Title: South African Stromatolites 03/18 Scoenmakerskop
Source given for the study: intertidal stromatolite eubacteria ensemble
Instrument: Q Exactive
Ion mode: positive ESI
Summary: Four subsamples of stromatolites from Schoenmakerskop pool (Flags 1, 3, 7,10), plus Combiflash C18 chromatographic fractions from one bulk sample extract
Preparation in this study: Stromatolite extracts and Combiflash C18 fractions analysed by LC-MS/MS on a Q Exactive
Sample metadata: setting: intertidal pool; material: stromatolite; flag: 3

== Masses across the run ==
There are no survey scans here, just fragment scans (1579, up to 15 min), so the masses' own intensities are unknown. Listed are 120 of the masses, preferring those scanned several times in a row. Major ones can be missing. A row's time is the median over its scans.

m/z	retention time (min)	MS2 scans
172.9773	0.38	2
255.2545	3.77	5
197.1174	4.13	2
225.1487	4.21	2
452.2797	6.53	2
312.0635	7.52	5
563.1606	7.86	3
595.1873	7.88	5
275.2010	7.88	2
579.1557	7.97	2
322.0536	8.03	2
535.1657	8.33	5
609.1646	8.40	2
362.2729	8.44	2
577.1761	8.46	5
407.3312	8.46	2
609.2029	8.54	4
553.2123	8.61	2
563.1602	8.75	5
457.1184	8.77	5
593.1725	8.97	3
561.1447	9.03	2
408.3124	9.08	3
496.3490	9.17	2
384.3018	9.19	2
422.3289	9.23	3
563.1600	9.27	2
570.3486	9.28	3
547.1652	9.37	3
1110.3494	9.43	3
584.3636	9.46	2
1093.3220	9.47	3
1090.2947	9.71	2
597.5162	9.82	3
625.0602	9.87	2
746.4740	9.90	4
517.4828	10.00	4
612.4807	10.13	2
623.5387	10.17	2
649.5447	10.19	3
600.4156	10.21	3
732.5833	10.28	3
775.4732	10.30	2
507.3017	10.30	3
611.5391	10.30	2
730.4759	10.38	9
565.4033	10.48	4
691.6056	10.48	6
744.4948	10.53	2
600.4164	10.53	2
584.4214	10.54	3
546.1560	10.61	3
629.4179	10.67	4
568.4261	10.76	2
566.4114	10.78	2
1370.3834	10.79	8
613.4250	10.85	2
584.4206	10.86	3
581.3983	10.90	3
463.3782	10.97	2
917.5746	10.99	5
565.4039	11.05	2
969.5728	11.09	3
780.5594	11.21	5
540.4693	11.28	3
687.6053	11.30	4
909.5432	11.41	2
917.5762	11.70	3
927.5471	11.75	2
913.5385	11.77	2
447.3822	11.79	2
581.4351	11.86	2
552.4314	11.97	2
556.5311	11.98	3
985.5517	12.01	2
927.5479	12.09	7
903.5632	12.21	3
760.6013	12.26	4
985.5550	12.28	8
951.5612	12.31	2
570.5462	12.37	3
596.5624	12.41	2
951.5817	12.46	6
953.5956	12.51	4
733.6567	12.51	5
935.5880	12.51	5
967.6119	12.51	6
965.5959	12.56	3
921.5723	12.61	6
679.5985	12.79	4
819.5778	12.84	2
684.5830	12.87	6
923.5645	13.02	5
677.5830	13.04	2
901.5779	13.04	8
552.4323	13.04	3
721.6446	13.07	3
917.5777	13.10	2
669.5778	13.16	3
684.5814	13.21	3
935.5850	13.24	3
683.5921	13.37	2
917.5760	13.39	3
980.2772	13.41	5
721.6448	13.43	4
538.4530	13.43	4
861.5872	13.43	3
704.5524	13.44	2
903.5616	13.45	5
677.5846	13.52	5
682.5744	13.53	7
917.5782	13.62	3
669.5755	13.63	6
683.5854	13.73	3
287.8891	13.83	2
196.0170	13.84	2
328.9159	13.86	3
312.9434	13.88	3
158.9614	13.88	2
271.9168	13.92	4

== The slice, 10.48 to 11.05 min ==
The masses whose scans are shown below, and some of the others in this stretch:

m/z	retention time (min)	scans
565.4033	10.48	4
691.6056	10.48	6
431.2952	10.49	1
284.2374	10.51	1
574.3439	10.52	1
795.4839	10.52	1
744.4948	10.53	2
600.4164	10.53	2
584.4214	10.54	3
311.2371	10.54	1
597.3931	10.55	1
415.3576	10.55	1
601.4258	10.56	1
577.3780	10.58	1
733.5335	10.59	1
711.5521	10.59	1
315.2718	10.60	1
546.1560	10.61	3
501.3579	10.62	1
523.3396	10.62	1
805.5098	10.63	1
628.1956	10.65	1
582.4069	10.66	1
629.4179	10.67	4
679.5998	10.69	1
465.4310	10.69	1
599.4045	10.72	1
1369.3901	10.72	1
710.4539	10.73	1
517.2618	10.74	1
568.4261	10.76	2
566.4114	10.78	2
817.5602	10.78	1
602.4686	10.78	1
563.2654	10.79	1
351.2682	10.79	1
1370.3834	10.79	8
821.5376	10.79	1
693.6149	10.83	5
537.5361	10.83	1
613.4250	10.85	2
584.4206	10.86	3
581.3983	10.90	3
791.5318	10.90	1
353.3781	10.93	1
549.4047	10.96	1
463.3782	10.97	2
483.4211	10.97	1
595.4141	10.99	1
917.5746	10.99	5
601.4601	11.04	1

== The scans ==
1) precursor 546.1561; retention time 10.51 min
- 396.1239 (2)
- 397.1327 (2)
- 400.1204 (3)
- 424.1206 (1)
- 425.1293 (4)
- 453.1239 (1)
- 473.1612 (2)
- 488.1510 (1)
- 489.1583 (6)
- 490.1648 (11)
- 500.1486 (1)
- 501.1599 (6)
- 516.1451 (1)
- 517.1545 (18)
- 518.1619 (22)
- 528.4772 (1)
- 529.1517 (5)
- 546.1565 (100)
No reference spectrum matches. Candidate ion formulas, none certain: C28H29NNaO7S+, score 0.21. Mass differences fit CO to 518.1619.

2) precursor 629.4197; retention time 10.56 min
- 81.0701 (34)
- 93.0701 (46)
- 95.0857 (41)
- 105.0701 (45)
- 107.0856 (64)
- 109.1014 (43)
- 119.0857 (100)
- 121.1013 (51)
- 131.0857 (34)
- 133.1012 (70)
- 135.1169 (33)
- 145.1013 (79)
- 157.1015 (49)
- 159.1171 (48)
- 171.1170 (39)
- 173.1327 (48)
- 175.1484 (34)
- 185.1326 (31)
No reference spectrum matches. Candidate ion formulas, none certain: C41H57O5+, score 0.72. If right, neutral C41H56O5, [M+H]+. If C41H57O5+: assigned product ions: 185.1326 C14H17+, 175.1484 C13H19+, 173.1327 C13H17+, 171.1170 C13H15+, 159.1171 C12H15+, 157.1015 C12H13+, 145.1013 C11H13+, 135.1169 C10H15+, 133.1012 C10H13+, 131.0857 C10H11+, 121.1013 C9H13+, 119.0857 C9H11+, 109.1014 C8H13+, 107.0856 C8H11+, 105.0701 C8H9+, 95.0857 C7H11+, 93.0701 C7H9+, 81.0701 C6H9+.

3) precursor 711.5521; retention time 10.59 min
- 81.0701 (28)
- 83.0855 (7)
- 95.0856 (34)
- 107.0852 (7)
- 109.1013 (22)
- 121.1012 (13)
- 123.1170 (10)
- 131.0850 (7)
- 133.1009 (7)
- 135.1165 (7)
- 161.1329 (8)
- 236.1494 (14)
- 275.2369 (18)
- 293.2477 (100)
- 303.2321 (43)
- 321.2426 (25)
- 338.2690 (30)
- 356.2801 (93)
Possibly a dimer of the ion at 356.2801. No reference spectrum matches. Candidate ion formulas, none certain: C40H75N2O8+, score 0.32. Low-mass fragments fit 161.1329 C12H17+, 135.1165 C10H15+, 133.1009 C10H13+, 131.0850 C10H11+, 123.1170 C9H15+, 121.1012 C9H13+, 109.1013 C8H13+, 107.0852 C8H11+, 95.0856 C7H11+, 83.0855 C6H11+, 81.0701 C6H9+.

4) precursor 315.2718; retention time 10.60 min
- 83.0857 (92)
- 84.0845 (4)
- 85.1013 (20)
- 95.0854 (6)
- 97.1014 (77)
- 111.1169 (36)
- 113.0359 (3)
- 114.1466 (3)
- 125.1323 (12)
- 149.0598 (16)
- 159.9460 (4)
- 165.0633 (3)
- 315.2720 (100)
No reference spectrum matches. Candidate ion formulas, none certain: C19H39OS+, score 0.46. Low-mass fragments fit 125.1323 C9H17+, 111.1169 C8H15+, 97.1014 C7H13+, 95.0854 C7H11+, 85.1013 C6H13+, 83.0857 C6H11+.

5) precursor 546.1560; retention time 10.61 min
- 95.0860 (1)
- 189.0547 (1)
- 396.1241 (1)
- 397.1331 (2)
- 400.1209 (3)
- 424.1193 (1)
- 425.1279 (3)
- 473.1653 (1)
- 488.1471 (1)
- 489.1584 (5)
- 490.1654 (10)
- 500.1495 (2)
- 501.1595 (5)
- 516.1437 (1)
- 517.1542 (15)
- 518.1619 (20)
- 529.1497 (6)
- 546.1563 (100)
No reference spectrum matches. Candidate ion formulas, none certain: C33H24NO7+, score 0.59. If C33H24NO7+: peaks explained: 518.1619 C32H24NO6+, 516.1437 C32H22NO6+, 500.1495 C32H22NO5+, 490.1654 C31H24NO5+, 488.1471 C31H22NO5+, 424.1193 C26H18NO5+, 396.1241 C25H18NO4+, 189.0547 C11H9O3+, 95.0860 C7H11+. Mass differences fit CO to 518.1619, CH2O2 to 500.1495.

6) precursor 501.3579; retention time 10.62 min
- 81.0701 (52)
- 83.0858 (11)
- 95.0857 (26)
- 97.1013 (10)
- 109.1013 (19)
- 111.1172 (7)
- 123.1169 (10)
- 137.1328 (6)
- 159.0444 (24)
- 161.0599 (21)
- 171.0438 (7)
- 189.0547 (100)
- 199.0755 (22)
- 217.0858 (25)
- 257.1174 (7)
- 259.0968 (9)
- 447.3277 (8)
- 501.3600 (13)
The ion is C31H49O5+. Confidence 0.97. Likely class: Prenol lipids.
Peak formulas, by exact mass: 501.3600 C31H49O5+ precursor; 447.3277 C31H43O2+ (loss of 3 H2O); 259.0968 C15H15O4+; 257.1174 C16H17O3+; 217.0858 C13H13O3+; 199.0755 C13H11O2+; 189.0547 C11H9O3+; 171.0438 C11H7O2+; 161.0599 C10H9O2+; 159.0444 C10H7O2+; 137.1328 C10H17+; 123.1169 C9H15+; 111.1172 C8H15+; 109.1013 C8H13+; 97.1013 C7H13+; 95.0857 C7H11+; 83.0858 C6H11+; 81.0701 C6H9+

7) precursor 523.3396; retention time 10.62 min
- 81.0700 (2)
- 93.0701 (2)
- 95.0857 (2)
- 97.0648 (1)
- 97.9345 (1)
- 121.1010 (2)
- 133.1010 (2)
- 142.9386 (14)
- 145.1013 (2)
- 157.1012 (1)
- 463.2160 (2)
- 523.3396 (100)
The ion is C31H48NaO5+. This ion alone may not settle the call.

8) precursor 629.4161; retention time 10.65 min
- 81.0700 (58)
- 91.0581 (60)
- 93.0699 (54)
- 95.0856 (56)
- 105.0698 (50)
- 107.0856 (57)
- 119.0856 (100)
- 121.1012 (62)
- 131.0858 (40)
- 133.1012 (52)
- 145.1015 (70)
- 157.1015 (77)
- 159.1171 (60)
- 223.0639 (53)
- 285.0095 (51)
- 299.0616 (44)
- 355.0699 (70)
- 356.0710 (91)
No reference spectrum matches. No confident formula. Low-mass fragments fit 159.1171 C12H15+, 157.1015 C12H13+, 145.1015 C11H13+, 133.1012 C10H13+, 131.0858 C10H11+, 121.1012 C9H13+, 119.0856 C9H11+, 107.0856 C8H11+, 105.0698 C8H9+, 95.0856 C7H11+, 93.0699 C7H9+, 81.0700 C6H9+.

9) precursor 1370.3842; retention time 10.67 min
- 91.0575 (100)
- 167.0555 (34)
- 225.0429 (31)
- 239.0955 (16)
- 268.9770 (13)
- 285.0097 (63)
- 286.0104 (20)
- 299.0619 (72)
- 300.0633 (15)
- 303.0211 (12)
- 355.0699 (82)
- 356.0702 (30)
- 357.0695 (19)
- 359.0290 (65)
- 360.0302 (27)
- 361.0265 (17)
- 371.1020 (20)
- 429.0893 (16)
Reads as siloxane background ion. Confidence 0.95.

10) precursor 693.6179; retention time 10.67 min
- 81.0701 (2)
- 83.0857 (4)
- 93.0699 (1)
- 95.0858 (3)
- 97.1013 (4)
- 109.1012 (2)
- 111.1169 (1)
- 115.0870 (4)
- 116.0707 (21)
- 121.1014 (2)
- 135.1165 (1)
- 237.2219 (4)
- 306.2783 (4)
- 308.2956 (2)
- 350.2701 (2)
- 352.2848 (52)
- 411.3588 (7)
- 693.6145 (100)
Ion C42H81N2O5+, likely [M+H]+ of C42H80N2O5; structure open. Confidence 0.82. Likely class: Carboxylic acids and derivatives. This scan alone may not settle the call.
Peak formulas, by exact mass: 693.6145 C42H81N2O5+ precursor; 411.3588 C24H47N2O3+; 352.2848 C21H38NO3+; 350.2701 C21H36NO3+; 306.2783 C20H36NO+; 237.2219 C16H29O+; 121.1014 C9H13+; 116.0707 C5H10NO2+; 115.0870 C5H11N2O+; 97.1013 C7H13+; 95.0858 C7H11+; 83.0857 C6H11+; 81.0701 C6H9+
Structure candidates for C42H80N2O5 [M+H]+, most likely first: CCCCCCCCC=CCCCCCCCC(=O)OC(CCCCCCCCCC)CCCCCCCC(=O)NC(CCCN)C(=O)O: 0.12; CCCCCCCCC=CCCCCCCCC(=O)OC(CCCCCCCCCCCCCCCC)CC(=O)NC(CCCN)C(=O)O (in silico): 0.05; CCCCCCCCCCCCCCCC(CC(=O)NC(CCCN)C(=O)O)OC(=O)CCCCCCCCCC1CC1CCCCCC: 0.04; other: 0.79

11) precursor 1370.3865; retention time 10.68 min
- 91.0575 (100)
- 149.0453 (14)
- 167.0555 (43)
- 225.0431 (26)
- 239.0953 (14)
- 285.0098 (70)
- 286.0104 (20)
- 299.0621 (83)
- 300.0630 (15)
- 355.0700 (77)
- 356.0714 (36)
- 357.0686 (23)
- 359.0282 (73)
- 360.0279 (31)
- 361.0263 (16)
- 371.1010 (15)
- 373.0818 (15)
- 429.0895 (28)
Reads as siloxane background ion. Confidence 0.95.

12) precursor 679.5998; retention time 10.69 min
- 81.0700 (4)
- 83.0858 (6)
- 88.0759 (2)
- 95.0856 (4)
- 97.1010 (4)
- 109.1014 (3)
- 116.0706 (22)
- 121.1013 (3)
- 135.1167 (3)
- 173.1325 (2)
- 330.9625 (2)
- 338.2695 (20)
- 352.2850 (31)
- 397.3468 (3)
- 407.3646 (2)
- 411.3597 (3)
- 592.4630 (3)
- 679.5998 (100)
Ion C41H79N2O5+, likely [M+H]+ of C41H78N2O5; structure open. Confidence 0.82. Likely class: Carboxylic acids and derivatives. This scan alone may not settle the call.
Peak formulas, by exact mass: 679.5998 C41H79N2O5+ precursor; 411.3597 C24H47N2O3+; 407.3646 C25H47N2O2+; 352.2850 C21H38NO3+; 338.2695 C20H36NO3+; 173.1325 C13H17+; 135.1167 C10H15+; 121.1013 C9H13+; 116.0706 C5H10NO2+; 109.1014 C8H13+; 97.1010 C7H13+; 95.0856 C7H11+; 88.0759 C4H10NO+; 83.0858 C6H11+; 81.0700 C6H9+
Structure candidates for C41H78N2O5 [M+H]+, most likely first: CCCCCCCCC=CCCCCCCCC(=O)OC(CCCCCCCCCCCCCCC)CC(=O)NC(CCCN)C(=O)O (in silico): 0.08; CCCCCCCCC=CCCCCCCCC(=O)OC(CCCCCCCCC)CCCCCCCC(=O)NC(CCCN)C(=O)O: 0.08; other: 0.84

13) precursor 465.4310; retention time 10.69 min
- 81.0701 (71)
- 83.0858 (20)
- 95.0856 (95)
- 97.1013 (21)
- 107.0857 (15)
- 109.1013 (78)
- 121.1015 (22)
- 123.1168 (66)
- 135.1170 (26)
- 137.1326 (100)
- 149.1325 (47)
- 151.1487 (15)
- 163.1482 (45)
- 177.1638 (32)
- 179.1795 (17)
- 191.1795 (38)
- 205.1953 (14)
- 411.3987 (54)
Ion C30H57O3+, likely [M+H]+ of C30H56O3; structure open. Confidence 0.87.
Peak formulas, by exact mass: 411.3987 C30H51+ (loss of 3 H2O); 205.1953 C15H25+; 191.1795 C14H23+; 179.1795 C13H23+; 177.1638 C13H21+; 163.1482 C12H19+; 151.1487 C11H19+; 149.1325 C11H17+; 137.1326 C10H17+; 135.1170 C10H15+; 123.1168 C9H15+; 121.1015 C9H13+; 109.1013 C8H13+; 107.0857 C8H11+; 97.1013 C7H13+; 95.0856 C7H11+; 83.0858 C6H11+; 81.0701 C6H9+

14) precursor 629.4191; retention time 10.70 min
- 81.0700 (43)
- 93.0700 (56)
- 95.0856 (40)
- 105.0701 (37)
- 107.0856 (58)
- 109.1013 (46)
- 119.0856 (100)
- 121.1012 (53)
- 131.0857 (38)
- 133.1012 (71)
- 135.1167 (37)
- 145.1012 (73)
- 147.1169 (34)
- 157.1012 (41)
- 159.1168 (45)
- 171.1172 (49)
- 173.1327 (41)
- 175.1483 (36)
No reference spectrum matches. Candidate ion formulas, none certain: C41H57O5+, score 0.62. If right, neutral C41H56O5, [M+H]+. If C41H57O5+: peaks explained: 175.1483 C13H19+, 173.1327 C13H17+, 171.1172 C13H15+, 159.1168 C12H15+, 157.1012 C12H13+, 147.1169 C11H15+, 145.1012 C11H13+, 135.1167 C10H15+, 133.1012 C10H13+, 131.0857 C10H11+, 121.1012 C9H13+, 119.0856 C9H11+, 109.1013 C8H13+, 107.0856 C8H11+, 105.0701 C8H9+, 95.0856 C7H11+, 93.0700 C7H9+, 81.0700 C6H9+.

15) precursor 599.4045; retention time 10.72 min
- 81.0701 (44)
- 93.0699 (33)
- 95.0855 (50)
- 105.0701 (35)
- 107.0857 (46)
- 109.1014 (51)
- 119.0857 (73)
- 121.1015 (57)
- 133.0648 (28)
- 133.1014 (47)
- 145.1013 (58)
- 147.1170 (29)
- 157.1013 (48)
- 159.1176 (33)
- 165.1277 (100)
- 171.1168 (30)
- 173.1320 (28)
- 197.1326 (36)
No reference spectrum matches. Candidate ion formulas, none certain: C35H55N2O6+, score 0.12. Low-mass fragments fit 173.1320 C13H17+, 171.1168 C13H15+, 165.1277 C11H17O+, 159.1176 C12H15+, 157.1013 C12H13+, 147.1170 C11H15+, 145.1013 C11H13+, 133.1014 C10H13+, 121.1015 C9H13+, 119.0857 C9H11+, 109.1014 C8H13+, 107.0857 C8H11+, 105.0701 C8H9+, 95.0855 C7H11+, 93.0699 C7H9+, 81.0701 C6H9+.

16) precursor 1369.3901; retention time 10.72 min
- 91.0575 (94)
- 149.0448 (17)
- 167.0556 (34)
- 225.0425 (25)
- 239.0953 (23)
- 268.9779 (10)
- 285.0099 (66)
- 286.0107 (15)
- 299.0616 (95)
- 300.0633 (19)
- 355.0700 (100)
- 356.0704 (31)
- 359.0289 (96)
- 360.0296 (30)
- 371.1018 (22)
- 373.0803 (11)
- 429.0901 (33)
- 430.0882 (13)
Reads as siloxane background ion. Confidence 0.95.

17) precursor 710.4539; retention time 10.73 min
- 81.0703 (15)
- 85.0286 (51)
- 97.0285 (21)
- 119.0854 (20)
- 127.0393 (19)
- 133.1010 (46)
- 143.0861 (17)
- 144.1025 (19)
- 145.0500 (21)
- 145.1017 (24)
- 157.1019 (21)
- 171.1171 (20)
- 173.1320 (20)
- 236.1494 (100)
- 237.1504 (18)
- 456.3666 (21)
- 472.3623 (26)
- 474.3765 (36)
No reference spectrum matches. No confident formula. Low-mass fragments fit 173.1320 C13H17+, 171.1171 C13H15+, 157.1019 C12H13+, 145.1017 C11H13+, 144.1025 C7H14NO2+, 143.0861 C11H11+, 133.1010 C10H13+, 127.0393 C6H7O3+, 119.0854 C9H11+, 85.0286 C4H5O2+, 81.0703 C6H9+.

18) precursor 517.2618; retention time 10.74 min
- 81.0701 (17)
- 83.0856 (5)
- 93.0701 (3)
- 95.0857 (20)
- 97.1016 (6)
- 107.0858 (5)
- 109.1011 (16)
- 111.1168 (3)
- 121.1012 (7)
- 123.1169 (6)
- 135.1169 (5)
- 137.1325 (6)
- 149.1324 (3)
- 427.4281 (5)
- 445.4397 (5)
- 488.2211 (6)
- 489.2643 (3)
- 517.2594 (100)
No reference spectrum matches. Candidate ion formulas, none certain: C29H41O6S+, score 0.09. Low-mass fragments fit 149.1324 C11H17+, 137.1325 C10H17+, 135.1169 C10H15+, 123.1169 C9H15+, 121.1012 C9H13+, 111.1168 C8H15+, 109.1011 C8H13+, 107.0858 C8H11+, 97.1016 C7H13+, 95.0857 C7H11+, 93.0701 C7H9+, 83.0856 C6H11+, 81.0701 C6H9+.

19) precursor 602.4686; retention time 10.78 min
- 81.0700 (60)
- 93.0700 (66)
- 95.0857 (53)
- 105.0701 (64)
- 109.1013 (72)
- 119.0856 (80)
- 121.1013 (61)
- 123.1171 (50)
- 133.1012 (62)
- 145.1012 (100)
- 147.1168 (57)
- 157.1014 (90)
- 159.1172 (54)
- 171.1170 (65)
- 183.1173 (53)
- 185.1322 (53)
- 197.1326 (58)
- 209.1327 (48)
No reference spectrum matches. No confident formula. Low-mass fragments fit 171.1170 C13H15+, 159.1172 C12H15+, 157.1014 C12H13+, 147.1168 C11H15+, 145.1012 C11H13+, 133.1012 C10H13+, 123.1171 C9H15+, 121.1013 C9H13+, 119.0856 C9H11+, 109.1013 C8H13+, 105.0701 C8H9+, 95.0857 C7H11+, 93.0700 C7H9+, 81.0700 C6H9+.

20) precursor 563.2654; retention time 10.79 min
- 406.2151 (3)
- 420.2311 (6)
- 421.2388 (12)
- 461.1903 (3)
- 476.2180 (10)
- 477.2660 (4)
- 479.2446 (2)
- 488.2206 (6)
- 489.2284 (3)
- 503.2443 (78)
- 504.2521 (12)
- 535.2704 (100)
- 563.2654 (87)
Ion formula probably C34H35N4O4+. Confidence 0.82. Likely class: Tetrapyrroles and derivatives.
Peak formulas, by exact mass: 563.2654 C34H35N4O4+ precursor; 535.2704 C33H35N4O3+ (loss of CO); 503.2443 C32H31N4O2+ (loss of C2H4O2); 488.2206 C33H30NO3+ (loss of CH5N3O); 477.2660 C31H33N4O+ (loss of C3H2O3)
Structure candidates for C34H34N4O4 [M+H]+, most likely first: C=CC1=C(C)c2cc3[nH]c(cc4nc(cc5[nH]c(cc1n2)c(C)c5CCC(=O)O)C(CCOC=O)=C4C)c(C)c3C=C: 0.10; other: 0.90

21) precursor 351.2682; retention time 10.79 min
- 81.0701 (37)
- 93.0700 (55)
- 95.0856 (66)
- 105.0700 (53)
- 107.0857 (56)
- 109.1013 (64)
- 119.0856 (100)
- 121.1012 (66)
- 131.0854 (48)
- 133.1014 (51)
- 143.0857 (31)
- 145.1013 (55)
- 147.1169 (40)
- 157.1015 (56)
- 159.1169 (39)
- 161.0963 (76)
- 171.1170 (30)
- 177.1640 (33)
The ion is C25H35O+. Confidence 1.00. Likely class: Prenol lipids.
Peak formulas, by exact mass: 177.1640 C13H21+; 171.1170 C13H15+; 161.0963 C11H13O+; 159.1169 C12H15+; 157.1015 C12H13+; 147.1169 C11H15+; 145.1013 C11H13+; 143.0857 C11H11+; 133.1014 C10H13+; 131.0854 C10H11+; 121.1012 C9H13+; 119.0856 C9H11+; 109.1013 C8H13+; 107.0857 C8H11+; 105.0700 C8H9+; 95.0856 C7H11+; 93.0700 C7H9+; 81.0701 C6H9+

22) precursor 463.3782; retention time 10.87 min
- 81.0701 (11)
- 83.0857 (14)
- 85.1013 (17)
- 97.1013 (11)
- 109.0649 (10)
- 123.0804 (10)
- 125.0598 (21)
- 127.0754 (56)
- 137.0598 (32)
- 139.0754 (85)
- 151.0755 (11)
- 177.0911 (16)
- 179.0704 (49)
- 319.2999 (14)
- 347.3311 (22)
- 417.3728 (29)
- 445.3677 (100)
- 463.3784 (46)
The ion is C29H51O4+. Confidence 0.99.
Peak formulas, by exact mass: 463.3784 C29H51O4+ precursor; 445.3677 C29H49O3+ (loss of H2O); 417.3728 C28H49O2+ (loss of CH2O2); 347.3311 C24H43O+; 319.2999 C22H39O+; 179.0704 C10H11O3+; 177.0911 C11H13O2+; 151.0755 C9H11O2+; 139.0754 C8H11O2+; 137.0598 C8H9O2+; 127.0754 C7H11O2+; 125.0598 C7H9O2+; 123.0804 C8H11O+; 109.0649 C7H9O+; 97.1013 C7H13+; 85.1013 C6H13+; 83.0857 C6H11+; 81.0701 C6H9+

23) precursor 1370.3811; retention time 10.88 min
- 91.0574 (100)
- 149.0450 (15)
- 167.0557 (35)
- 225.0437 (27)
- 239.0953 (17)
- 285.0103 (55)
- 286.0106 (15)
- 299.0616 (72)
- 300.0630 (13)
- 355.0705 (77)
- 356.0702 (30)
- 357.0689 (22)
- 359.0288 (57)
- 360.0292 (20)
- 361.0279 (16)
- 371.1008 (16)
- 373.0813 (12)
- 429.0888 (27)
Reads as siloxane background ion. Confidence 0.95.

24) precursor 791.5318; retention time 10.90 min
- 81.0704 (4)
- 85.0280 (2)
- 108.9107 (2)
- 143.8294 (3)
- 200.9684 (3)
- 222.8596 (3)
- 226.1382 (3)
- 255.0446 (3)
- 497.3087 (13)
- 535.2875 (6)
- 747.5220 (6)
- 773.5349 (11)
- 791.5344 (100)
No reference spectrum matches. No confident formula. Low-mass fragments fit 85.0280 C4H5O2+, 81.0704 C6H9+.

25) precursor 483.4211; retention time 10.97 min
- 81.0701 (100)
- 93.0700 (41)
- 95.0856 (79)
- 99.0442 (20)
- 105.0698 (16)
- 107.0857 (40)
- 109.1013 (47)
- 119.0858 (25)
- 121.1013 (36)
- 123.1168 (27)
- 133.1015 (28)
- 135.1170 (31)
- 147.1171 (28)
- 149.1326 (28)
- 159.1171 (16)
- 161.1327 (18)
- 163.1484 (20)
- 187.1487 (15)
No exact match. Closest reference: Protopanaxadiol, CC(C)=CCCC(C)(O)C1CCC2(C)C1C(O)CC1C3(C)CCC(O)C(C)(C)C3CCC12C ([M+H-2H2O]+ 425.3778), shifted by +58.0419 (+C3H6O). Ion formula C33H55O2+. The formula is firmer than the structure.
Peak formulas, by exact mass: 187.1487 C14H19+; 163.1484 C12H19+; 161.1327 C12H17+; 159.1171 C12H15+; 149.1326 C11H17+; 147.1171 C11H15+; 135.1170 C10H15+; 133.1015 C10H13+; 123.1168 C9H15+; 121.1013 C9H13+; 119.0858 C9H11+; 109.1013 C8H13+; 107.0857 C8H11+; 105.0698 C8H9+; 95.0856 C7H11+; 93.0700 C7H9+; 81.0701 C6H9+

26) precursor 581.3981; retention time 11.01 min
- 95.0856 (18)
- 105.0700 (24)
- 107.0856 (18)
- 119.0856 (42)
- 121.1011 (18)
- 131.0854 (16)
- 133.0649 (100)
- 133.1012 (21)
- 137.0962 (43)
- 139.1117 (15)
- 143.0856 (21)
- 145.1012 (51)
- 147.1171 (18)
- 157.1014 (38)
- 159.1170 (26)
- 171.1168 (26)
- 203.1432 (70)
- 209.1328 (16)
Ion C40H53O3+, likely [M+H]+ of C40H52O3; structure open. Confidence 0.94. Likely class: Prenol lipids.
Peak formulas, by exact mass: 209.1328 C16H17+; 203.1432 C14H19O+; 171.1168 C13H15+; 159.1170 C12H15+; 157.1014 C12H13+; 147.1171 C11H15+; 145.1012 C11H13+; 143.0856 C11H11+; 139.1117 C9H15O+; 137.0962 C9H13O+; 133.1012 C10H13+; 133.0649 C9H9O+; 131.0854 C10H11+; 121.1011 C9H13+; 119.0856 C9H11+; 107.0856 C8H11+; 105.0700 C8H9+; 95.0856 C7H11+
Structure candidates for C40H52O3 [M+H]+, most likely first: Phoenicoxanthin, CC(C=CC=C(C)C=CC1=C(C)C(=O)CCC1(C)C)=CC=CC=C(C)C=CC=C(C)C=CC1=C(C)C(=O)C(O)CC1(C)C: 0.15; other: 0.85

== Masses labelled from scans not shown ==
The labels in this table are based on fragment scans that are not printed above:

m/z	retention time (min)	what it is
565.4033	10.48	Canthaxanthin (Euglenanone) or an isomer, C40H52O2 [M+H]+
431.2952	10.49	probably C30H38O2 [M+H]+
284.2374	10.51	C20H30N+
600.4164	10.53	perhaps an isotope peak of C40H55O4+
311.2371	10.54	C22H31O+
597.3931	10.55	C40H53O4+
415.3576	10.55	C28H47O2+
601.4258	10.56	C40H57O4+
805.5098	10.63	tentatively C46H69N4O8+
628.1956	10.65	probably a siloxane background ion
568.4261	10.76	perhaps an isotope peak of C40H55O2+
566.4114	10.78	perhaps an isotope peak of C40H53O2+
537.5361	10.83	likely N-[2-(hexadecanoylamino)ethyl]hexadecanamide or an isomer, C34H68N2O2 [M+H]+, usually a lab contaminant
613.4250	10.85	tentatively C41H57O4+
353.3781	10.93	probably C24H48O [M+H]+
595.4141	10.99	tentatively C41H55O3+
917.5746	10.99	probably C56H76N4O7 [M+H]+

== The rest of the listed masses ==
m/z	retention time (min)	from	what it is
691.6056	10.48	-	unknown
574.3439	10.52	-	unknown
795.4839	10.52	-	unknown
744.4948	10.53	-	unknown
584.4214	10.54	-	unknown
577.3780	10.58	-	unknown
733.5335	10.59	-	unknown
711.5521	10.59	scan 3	unknown
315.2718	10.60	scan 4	unknown
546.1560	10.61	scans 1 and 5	unknown
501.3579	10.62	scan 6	C31H49O5+
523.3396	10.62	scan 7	probably C31H48NaO5+
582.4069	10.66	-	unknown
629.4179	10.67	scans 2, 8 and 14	unknown
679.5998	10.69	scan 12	probably C41H78N2O5 [M+H]+
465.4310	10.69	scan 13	probably C30H56O3 [M+H]+
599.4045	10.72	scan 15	unknown
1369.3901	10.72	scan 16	probably a siloxane background ion
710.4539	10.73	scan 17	unknown
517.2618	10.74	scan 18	unknown
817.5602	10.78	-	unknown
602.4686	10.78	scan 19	unknown
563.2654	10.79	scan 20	tentatively C34H35N4O4+
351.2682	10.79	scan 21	C25H35O+
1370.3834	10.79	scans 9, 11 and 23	probably a siloxane background ion
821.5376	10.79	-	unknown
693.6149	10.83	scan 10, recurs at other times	probably C42H80N2O5 [M+H]+ (perhaps background, or a peak's tail)
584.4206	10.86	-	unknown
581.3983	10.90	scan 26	probably C40H52O3 [M+H]+
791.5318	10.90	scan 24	unknown
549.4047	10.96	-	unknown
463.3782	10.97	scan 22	C29H51O4+
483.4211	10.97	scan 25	C33H55O2+
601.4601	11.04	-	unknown